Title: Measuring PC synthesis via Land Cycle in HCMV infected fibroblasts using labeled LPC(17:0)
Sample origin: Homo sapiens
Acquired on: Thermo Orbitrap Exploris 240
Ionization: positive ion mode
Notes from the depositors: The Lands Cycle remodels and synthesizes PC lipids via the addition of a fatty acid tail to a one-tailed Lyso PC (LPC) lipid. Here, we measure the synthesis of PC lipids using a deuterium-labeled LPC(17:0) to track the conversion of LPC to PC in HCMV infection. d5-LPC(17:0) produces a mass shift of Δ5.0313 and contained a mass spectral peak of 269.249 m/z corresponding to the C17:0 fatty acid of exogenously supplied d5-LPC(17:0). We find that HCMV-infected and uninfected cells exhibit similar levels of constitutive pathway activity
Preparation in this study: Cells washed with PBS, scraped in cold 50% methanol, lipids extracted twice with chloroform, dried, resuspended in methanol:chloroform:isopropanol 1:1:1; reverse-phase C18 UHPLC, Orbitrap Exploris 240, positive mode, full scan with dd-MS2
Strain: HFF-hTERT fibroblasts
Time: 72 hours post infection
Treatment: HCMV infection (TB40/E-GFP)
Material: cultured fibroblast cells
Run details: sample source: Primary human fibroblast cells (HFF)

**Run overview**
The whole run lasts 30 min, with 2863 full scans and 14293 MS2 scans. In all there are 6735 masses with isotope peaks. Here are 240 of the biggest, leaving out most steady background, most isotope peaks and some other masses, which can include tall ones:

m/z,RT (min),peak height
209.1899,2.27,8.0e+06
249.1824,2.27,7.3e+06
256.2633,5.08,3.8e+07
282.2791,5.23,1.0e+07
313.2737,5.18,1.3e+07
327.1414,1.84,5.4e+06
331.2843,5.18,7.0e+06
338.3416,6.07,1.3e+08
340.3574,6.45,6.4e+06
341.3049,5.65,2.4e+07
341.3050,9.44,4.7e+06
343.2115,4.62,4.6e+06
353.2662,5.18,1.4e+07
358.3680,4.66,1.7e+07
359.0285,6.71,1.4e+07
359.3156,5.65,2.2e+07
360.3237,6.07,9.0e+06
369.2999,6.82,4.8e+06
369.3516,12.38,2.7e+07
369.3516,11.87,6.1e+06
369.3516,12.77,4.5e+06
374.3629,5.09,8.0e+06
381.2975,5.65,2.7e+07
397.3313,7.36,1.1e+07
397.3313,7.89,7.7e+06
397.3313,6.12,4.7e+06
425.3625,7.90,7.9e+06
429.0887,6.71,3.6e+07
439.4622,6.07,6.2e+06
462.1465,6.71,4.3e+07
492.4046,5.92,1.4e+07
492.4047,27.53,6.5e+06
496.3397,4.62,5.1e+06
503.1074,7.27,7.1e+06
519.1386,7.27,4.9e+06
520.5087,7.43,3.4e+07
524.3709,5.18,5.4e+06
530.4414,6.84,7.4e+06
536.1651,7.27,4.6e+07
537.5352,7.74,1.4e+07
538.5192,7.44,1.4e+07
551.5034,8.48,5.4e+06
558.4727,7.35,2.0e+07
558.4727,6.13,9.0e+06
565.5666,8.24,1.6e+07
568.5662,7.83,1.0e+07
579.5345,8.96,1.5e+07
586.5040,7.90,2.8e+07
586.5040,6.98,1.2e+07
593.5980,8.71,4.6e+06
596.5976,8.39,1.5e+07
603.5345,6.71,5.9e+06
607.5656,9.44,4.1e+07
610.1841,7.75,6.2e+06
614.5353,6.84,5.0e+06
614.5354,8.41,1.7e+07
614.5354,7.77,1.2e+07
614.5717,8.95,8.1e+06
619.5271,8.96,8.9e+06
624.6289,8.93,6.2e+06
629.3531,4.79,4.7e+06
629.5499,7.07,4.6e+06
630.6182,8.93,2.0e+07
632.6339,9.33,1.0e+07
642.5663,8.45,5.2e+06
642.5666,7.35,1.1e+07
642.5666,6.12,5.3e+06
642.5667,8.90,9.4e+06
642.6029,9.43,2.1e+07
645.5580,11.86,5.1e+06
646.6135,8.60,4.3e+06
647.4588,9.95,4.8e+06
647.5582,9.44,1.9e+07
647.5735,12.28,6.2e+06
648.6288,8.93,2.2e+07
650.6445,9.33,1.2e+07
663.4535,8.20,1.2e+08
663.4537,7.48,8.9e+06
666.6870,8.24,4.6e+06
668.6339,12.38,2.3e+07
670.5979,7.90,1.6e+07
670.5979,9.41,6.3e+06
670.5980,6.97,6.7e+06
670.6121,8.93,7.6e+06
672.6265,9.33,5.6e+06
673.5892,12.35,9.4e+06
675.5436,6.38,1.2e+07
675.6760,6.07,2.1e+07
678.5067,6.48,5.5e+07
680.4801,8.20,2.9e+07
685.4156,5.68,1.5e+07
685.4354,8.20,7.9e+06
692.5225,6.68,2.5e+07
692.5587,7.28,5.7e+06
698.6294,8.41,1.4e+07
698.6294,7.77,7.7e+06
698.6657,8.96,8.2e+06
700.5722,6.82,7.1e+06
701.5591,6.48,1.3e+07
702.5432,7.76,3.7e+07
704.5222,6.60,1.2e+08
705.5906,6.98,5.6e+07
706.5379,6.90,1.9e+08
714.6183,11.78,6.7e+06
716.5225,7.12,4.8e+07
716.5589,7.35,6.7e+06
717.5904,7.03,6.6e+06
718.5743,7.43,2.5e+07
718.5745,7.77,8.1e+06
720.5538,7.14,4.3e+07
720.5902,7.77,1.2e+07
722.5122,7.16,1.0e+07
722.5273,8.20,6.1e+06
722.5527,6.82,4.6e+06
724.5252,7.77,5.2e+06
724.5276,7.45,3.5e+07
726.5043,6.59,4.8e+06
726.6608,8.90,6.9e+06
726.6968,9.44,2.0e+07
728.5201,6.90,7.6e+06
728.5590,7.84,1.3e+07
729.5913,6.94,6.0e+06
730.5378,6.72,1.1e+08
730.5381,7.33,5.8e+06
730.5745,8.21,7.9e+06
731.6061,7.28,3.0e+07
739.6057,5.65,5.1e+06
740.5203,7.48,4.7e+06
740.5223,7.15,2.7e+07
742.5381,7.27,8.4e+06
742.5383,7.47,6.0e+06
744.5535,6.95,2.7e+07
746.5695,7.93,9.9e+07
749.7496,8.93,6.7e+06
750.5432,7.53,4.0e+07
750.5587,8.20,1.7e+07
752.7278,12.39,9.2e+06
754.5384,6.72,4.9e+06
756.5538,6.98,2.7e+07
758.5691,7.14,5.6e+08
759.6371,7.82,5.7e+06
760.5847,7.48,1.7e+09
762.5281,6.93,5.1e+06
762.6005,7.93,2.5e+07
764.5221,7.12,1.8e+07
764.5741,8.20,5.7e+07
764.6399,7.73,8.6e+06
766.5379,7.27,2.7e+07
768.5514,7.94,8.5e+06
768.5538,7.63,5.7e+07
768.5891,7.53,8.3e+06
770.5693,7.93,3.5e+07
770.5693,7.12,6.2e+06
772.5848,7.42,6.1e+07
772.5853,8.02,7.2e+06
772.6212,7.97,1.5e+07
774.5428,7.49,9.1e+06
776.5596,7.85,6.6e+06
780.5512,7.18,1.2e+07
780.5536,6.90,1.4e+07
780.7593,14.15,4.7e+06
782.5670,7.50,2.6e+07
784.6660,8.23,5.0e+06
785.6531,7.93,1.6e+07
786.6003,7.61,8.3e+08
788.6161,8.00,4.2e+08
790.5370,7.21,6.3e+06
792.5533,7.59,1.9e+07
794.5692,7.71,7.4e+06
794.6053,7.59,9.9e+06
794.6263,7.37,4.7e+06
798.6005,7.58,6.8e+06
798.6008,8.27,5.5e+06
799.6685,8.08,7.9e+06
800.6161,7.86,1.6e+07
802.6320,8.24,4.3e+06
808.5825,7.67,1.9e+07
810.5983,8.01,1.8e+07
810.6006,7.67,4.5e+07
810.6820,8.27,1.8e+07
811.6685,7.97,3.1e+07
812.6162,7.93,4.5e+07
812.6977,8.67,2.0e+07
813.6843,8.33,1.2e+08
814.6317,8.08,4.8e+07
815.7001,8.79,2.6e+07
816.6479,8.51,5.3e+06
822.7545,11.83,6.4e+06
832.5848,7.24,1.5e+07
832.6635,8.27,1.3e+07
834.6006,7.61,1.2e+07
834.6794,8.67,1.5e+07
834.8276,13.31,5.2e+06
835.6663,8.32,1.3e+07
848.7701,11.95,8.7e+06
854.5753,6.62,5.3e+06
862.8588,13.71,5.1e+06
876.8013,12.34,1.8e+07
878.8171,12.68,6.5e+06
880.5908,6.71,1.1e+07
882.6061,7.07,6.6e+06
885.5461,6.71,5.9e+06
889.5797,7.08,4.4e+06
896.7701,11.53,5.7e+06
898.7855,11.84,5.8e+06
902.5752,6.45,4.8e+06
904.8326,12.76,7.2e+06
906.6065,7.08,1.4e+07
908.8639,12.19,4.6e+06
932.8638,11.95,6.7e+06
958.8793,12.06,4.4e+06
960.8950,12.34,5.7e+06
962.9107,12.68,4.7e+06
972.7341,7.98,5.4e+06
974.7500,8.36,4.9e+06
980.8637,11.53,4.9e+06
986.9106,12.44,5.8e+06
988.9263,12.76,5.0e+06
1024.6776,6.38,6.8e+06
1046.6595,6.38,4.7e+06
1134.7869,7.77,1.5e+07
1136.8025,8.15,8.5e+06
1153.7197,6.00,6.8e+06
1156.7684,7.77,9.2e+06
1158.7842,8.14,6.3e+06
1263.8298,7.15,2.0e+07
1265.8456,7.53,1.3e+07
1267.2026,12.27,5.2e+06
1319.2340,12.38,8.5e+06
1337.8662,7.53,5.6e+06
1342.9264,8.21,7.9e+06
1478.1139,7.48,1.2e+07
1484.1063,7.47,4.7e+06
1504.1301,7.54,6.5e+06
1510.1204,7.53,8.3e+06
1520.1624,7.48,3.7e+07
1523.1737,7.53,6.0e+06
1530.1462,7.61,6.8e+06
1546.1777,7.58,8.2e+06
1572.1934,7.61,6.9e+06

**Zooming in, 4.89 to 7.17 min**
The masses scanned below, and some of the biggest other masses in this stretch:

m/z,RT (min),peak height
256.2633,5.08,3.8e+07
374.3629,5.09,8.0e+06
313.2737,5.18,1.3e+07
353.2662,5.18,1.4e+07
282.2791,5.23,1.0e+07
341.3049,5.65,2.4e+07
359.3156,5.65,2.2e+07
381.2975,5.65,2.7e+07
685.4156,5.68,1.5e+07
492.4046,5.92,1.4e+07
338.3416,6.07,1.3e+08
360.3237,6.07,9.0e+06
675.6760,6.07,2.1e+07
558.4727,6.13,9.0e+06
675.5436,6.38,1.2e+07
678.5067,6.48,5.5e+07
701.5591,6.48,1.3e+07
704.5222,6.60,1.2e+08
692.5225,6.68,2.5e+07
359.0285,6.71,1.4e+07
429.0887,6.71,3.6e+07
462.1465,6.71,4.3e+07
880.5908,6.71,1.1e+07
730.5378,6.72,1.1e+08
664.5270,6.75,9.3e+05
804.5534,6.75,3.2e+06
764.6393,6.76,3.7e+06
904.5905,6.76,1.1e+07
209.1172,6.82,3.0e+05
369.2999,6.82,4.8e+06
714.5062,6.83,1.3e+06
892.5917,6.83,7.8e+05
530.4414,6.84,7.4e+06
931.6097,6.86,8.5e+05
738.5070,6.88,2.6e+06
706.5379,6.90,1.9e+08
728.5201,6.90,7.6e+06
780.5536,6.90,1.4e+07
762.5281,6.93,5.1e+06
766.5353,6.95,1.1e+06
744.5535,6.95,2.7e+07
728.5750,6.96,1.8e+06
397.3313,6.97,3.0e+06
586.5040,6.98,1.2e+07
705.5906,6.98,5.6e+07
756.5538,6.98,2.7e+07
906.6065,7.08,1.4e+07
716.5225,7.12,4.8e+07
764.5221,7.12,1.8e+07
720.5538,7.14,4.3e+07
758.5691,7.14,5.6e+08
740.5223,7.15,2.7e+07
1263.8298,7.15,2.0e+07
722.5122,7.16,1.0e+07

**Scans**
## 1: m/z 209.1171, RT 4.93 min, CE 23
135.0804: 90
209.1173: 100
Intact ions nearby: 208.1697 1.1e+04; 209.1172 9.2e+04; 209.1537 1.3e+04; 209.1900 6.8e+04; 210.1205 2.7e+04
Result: The ion is C12H17O3+.
Peaks: 135.0804 = C9H11O+ (loss of C3H6O2) | 209.1173 = C12H17O3+ precursor

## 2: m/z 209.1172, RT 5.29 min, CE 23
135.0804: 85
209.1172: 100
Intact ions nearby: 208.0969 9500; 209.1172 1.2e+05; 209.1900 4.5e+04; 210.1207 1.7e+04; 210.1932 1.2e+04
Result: The ion is C12H17O3+.
Peaks: 135.0804 = C9H11O+ (loss of C3H6O2) | 209.1172 = C12H17O3+ precursor

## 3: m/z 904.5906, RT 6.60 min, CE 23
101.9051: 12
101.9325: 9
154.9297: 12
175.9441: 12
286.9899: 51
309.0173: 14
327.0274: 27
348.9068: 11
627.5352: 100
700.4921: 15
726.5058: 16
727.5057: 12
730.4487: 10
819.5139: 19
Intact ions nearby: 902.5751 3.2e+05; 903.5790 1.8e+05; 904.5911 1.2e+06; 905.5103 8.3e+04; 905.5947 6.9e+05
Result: PI 38:4, C47H83O13P, [M+NH4]+; phosphatidylinositol by its class-specific fragments. Sum composition; the individual chains are not resolved.
Peaks: 627.5352 = C41H71O4+ | 700.4921 = C38H71NO8P+ | 726.5058 = C40H73NO8P+ | 727.5057 = C44H72O6P+ | 730.4487 = C34H69NO13P+

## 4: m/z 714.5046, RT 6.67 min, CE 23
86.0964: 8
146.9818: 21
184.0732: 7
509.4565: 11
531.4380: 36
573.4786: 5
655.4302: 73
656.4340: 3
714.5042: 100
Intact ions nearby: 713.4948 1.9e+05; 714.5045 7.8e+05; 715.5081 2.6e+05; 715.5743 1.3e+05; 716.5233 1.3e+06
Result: The ion is C37H74NNaO8P+.
Peaks: 86.0964 = C5H12N+ | 146.9818 = C2H5NaO4P+ | 509.4565 = C32H61O4+ | 531.4380 = C32H60NaO4+ | 655.4302 = C34H65NaO8P+ (loss of C3H9N) | 714.5042 = C37H74NNaO8P+ precursor

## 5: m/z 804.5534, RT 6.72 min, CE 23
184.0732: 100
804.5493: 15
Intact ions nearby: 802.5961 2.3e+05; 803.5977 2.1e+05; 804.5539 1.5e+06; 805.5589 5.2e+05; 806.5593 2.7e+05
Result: Likely formula C46H78NO8P ([M+H]+, ion C46H79NO8P+). This scan alone may not settle the call.
Peaks: 184.0732 = C5H15NO4P+ | 804.5493 = C46H79NO8P+ precursor

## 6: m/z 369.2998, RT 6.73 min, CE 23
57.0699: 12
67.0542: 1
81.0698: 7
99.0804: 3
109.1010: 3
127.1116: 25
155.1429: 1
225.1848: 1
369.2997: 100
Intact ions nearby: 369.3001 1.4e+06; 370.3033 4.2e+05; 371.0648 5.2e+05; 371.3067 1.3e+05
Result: The ion is C22H41O4+. Class: Fatty Acyls.
Peaks: 57.0699 = C4H9+ | 67.0542 = C5H7+ | 81.0698 = C6H9+ | 99.0804 = C6H11O+ | 109.1010 = C8H13+ | 127.1116 = C8H15O+ | 155.1429 = C10H19O+ | 225.1848 = C14H25O2+ | 369.2997 = C22H41O4+ precursor

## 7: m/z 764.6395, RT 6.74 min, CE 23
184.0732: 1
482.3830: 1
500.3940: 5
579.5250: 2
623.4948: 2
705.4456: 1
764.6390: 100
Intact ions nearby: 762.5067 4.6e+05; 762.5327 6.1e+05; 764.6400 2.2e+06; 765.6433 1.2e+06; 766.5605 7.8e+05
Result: Ion formula probably C46H86NO7+. The call may need more than this one scan.
Peaks: 482.3830 = C28H52NO5+ | 500.3940 = C28H54NO6+ | 764.6390 = C46H86NO7+ precursor

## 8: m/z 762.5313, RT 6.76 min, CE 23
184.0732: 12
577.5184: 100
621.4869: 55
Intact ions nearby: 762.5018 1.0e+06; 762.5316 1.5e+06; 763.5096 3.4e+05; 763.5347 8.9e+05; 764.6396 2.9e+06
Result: Likely formula C40H76NO10P ([M+H]+, ion C40H77NO10P+).
Peaks: 184.0732 = C5H15NO4P+ | 577.5184 = C37H69O4+

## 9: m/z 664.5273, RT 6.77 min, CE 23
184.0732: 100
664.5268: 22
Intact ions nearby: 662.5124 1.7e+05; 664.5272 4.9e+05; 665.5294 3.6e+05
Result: Lipid PC O-28:0 (C36H74NO7P, [M+H]+); chains and positions are not fixed.
Peaks: 184.0732 = C5H15NO4P+ | 664.5268 = C36H75NO7P+ precursor

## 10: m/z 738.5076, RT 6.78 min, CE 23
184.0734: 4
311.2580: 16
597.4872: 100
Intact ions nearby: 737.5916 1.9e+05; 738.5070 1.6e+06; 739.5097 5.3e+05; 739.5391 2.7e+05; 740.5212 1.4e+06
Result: Lipid: PE 36:5 (C41H72NO8P, [M+H]+). Sum composition; the individual chains are not resolved.
Peaks: 311.2580 = C19H35O3+ | 597.4872 = C39H65O4+

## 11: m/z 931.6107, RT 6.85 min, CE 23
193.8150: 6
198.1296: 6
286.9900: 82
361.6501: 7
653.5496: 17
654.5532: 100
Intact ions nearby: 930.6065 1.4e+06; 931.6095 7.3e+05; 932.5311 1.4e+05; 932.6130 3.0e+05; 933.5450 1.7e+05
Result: Ion formula probably C49H89NO13P+. What was isolated is the M+1 isotope of that ion.

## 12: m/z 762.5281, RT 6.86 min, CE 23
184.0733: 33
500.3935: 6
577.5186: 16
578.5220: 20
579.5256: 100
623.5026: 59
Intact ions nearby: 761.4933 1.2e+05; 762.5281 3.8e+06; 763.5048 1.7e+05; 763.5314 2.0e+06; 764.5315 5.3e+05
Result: Likely formula C40H76NO10P ([M+H]+, ion C40H77NO10P+).
Peaks: 184.0733 = C5H15NO4P+ | 500.3935 = C28H54NO6+ | 577.5186 = C37H69O4+

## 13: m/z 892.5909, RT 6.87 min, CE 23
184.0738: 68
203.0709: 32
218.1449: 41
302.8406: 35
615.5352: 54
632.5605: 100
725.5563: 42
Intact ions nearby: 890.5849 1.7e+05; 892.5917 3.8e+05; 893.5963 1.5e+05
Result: Ion formula probably C46H87NO13P+. This ion alone may not settle the call.
Peaks: 184.0738 = C5H15NO4P+ | 203.0709 = C12H11O3+ | 615.5352 = C40H71O4+ | 632.5605 = C40H74NO4+ | 725.5563 = C42H77O9+

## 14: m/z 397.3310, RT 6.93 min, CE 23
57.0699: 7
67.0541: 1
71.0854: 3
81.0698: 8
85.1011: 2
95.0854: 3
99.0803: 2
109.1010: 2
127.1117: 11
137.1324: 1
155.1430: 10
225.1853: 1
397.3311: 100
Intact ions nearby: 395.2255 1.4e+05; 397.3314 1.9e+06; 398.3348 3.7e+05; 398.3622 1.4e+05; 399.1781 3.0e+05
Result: The ion is C24H45O4+.
Possible structures for C24H46O5 [M+H-H2O]+ (probability): [2-(hydroxymethyl)-2-(octanoyloxymethyl)butyl] decanoate, CCCCCCCCCC(=O)OCC(CC)(CO)COC(=O)CCCCCCC 0.18 | something else 0.82
Peaks: 57.0699 = C4H9+ | 67.0541 = C5H7+ | 71.0854 = C5H11+ | 81.0698 = C6H9+ | 85.1011 = C6H13+ | 95.0854 = C7H11+ | 99.0803 = C6H11O+ | 109.1010 = C8H13+ | 127.1117 = C8H15O+ | 137.1324 = C10H17+ | 155.1430 = C10H19O+ | 225.1853 = C14H25O2+ | 397.3311 = C24H45O4+ precursor

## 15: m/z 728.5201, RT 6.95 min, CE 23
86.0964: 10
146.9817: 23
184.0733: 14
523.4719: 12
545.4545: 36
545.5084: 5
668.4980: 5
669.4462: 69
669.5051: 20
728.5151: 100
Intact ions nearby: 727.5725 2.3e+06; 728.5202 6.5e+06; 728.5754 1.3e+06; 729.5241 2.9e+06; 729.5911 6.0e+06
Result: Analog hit: PC 34:1 | [M+Na]+ | delta -54.0470 | -C4H6. So [M+Na]+ of C38H76NO8P. The formula is firmer than the structure.
Peaks: 86.0964 = C5H12N+ | 146.9817 = C2H5NaO4P+ | 523.4719 = C33H63O4+ | 545.4545 = C33H62NaO4+ | 669.4462 = C35H67NaO8P+ (loss of C3H9N) | 728.5151 = C38H76NNaO8P+ precursor

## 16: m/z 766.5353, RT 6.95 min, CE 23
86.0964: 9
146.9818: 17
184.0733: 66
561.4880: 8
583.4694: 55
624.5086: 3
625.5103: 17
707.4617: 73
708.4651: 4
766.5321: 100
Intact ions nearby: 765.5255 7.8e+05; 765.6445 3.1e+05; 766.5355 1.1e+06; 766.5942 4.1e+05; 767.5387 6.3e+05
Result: The ion is C41H78NNaO8P+. Class: Glycerophospholipids.
Peaks: 86.0964 = C5H12N+ | 146.9818 = C2H5NaO4P+ | 561.4880 = C36H65O4+ | 624.5086 = C35H72NNaO4P+ | 707.4617 = C38H69NaO8P+ (loss of C3H9N) | 766.5321 = C41H78NNaO8P+ precursor

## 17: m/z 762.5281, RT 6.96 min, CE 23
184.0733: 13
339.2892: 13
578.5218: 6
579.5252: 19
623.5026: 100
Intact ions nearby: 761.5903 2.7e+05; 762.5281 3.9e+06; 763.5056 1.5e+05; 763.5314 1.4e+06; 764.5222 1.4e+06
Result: Likely formula C40H76NO10P ([M+H]+, ion C40H77NO10P+).
Peaks: 184.0733 = C5H15NO4P+ | 339.2892 = C21H39O3+ | 623.5026 = C37H70NO4P+•

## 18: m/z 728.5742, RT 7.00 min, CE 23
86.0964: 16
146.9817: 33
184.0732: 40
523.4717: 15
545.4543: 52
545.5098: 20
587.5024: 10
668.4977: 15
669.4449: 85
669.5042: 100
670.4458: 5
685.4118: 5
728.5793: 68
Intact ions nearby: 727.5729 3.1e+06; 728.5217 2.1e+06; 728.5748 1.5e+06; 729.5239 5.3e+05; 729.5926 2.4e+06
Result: Ion formula probably C39H81N2NaO6P+. What was isolated is the M+1 isotope of that ion. The spectrum may be mixed.

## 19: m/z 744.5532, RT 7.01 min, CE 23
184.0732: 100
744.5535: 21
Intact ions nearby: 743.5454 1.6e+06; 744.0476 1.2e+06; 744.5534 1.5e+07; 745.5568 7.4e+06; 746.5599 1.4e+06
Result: Likely formula C41H78NO8P ([M+H]+, ion C41H79NO8P+). This scan alone may not settle the call.
Peaks: 184.0732 = C5H15NO4P+ | 744.5535 = C41H79NO8P+ precursor

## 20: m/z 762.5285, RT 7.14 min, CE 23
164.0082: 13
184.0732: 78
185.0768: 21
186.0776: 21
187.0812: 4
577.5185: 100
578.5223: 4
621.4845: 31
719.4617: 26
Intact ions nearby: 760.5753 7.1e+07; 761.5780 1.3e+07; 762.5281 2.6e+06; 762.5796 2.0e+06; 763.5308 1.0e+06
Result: Likely formula C40H76NO10P ([M+H]+, ion C40H77NO10P+).
Peaks: 184.0732 = C5H15NO4P+ | 577.5185 = C37H69O4+ | 621.4845 = C34H70O7P+

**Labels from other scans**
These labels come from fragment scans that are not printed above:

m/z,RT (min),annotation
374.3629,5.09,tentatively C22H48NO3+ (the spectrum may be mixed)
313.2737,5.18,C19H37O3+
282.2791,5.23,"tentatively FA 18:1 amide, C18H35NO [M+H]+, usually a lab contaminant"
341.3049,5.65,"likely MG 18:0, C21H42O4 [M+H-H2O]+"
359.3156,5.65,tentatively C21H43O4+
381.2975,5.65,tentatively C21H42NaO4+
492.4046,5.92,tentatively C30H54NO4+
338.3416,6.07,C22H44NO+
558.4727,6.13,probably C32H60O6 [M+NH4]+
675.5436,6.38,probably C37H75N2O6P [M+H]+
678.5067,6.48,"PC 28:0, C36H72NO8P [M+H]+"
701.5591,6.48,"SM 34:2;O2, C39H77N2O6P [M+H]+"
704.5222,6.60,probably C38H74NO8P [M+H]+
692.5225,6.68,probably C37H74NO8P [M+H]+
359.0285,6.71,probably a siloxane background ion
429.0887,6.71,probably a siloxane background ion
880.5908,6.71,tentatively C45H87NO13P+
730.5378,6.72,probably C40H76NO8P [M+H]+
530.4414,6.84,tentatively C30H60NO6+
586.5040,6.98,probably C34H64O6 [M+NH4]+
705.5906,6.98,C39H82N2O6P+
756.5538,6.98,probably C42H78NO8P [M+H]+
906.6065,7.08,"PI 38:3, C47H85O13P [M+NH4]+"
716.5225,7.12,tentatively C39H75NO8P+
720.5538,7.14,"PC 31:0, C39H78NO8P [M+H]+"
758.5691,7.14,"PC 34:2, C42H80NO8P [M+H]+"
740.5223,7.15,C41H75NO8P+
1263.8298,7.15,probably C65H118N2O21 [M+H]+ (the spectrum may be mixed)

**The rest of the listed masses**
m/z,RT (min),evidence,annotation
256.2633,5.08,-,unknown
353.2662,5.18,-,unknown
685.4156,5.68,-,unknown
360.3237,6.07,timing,probably [M+Na]+ of the molecule that gives 338.3416 (C22H43NO)
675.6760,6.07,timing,probably [2M+H]+ of the molecule that gives 338.3416 (C22H43NO)
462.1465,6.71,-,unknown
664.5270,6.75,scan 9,"PC O-28:0, C36H74NO7P [M+H]+"
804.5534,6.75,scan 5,probably C46H78NO8P [M+H]+
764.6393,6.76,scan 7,tentatively C46H86NO7+
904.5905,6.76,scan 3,"PI 38:4, C47H83O13P [M+NH4]+"
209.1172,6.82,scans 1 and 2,C12H17O3+
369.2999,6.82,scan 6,C22H41O4+
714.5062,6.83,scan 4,C37H74NNaO8P+
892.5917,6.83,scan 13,tentatively C46H87NO13P+
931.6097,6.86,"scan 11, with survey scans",probably an isotope peak of 930.6068
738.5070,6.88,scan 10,"PE 36:5, C41H72NO8P [M+H]+"
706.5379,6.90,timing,probably [M+H]+ of the molecule that gives 728.5201 (C38H76NO8P)
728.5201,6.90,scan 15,probably C38H76NO8P [M+Na]+
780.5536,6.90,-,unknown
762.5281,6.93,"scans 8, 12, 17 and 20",probably C40H76NO10P [M+H]+
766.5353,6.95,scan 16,C41H78NNaO8P+
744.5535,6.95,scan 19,probably C41H78NO8P [M+H]+
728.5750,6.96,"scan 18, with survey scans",probably an isotope peak of 727.5727
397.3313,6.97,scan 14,C24H45O4+
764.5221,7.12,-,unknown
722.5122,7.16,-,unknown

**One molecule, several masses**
- At 6.07 min, 3 masses probably come from one molecule, C22H43NO: 338.3416 [M+H]+, 360.3237 [M+Na]+ and 675.6760 [2M+H]+.
- At 6.90 min, 2 masses probably come from one molecule, C38H76NO8P: 728.5201 [M+Na]+ and 706.5379 [M+H]+.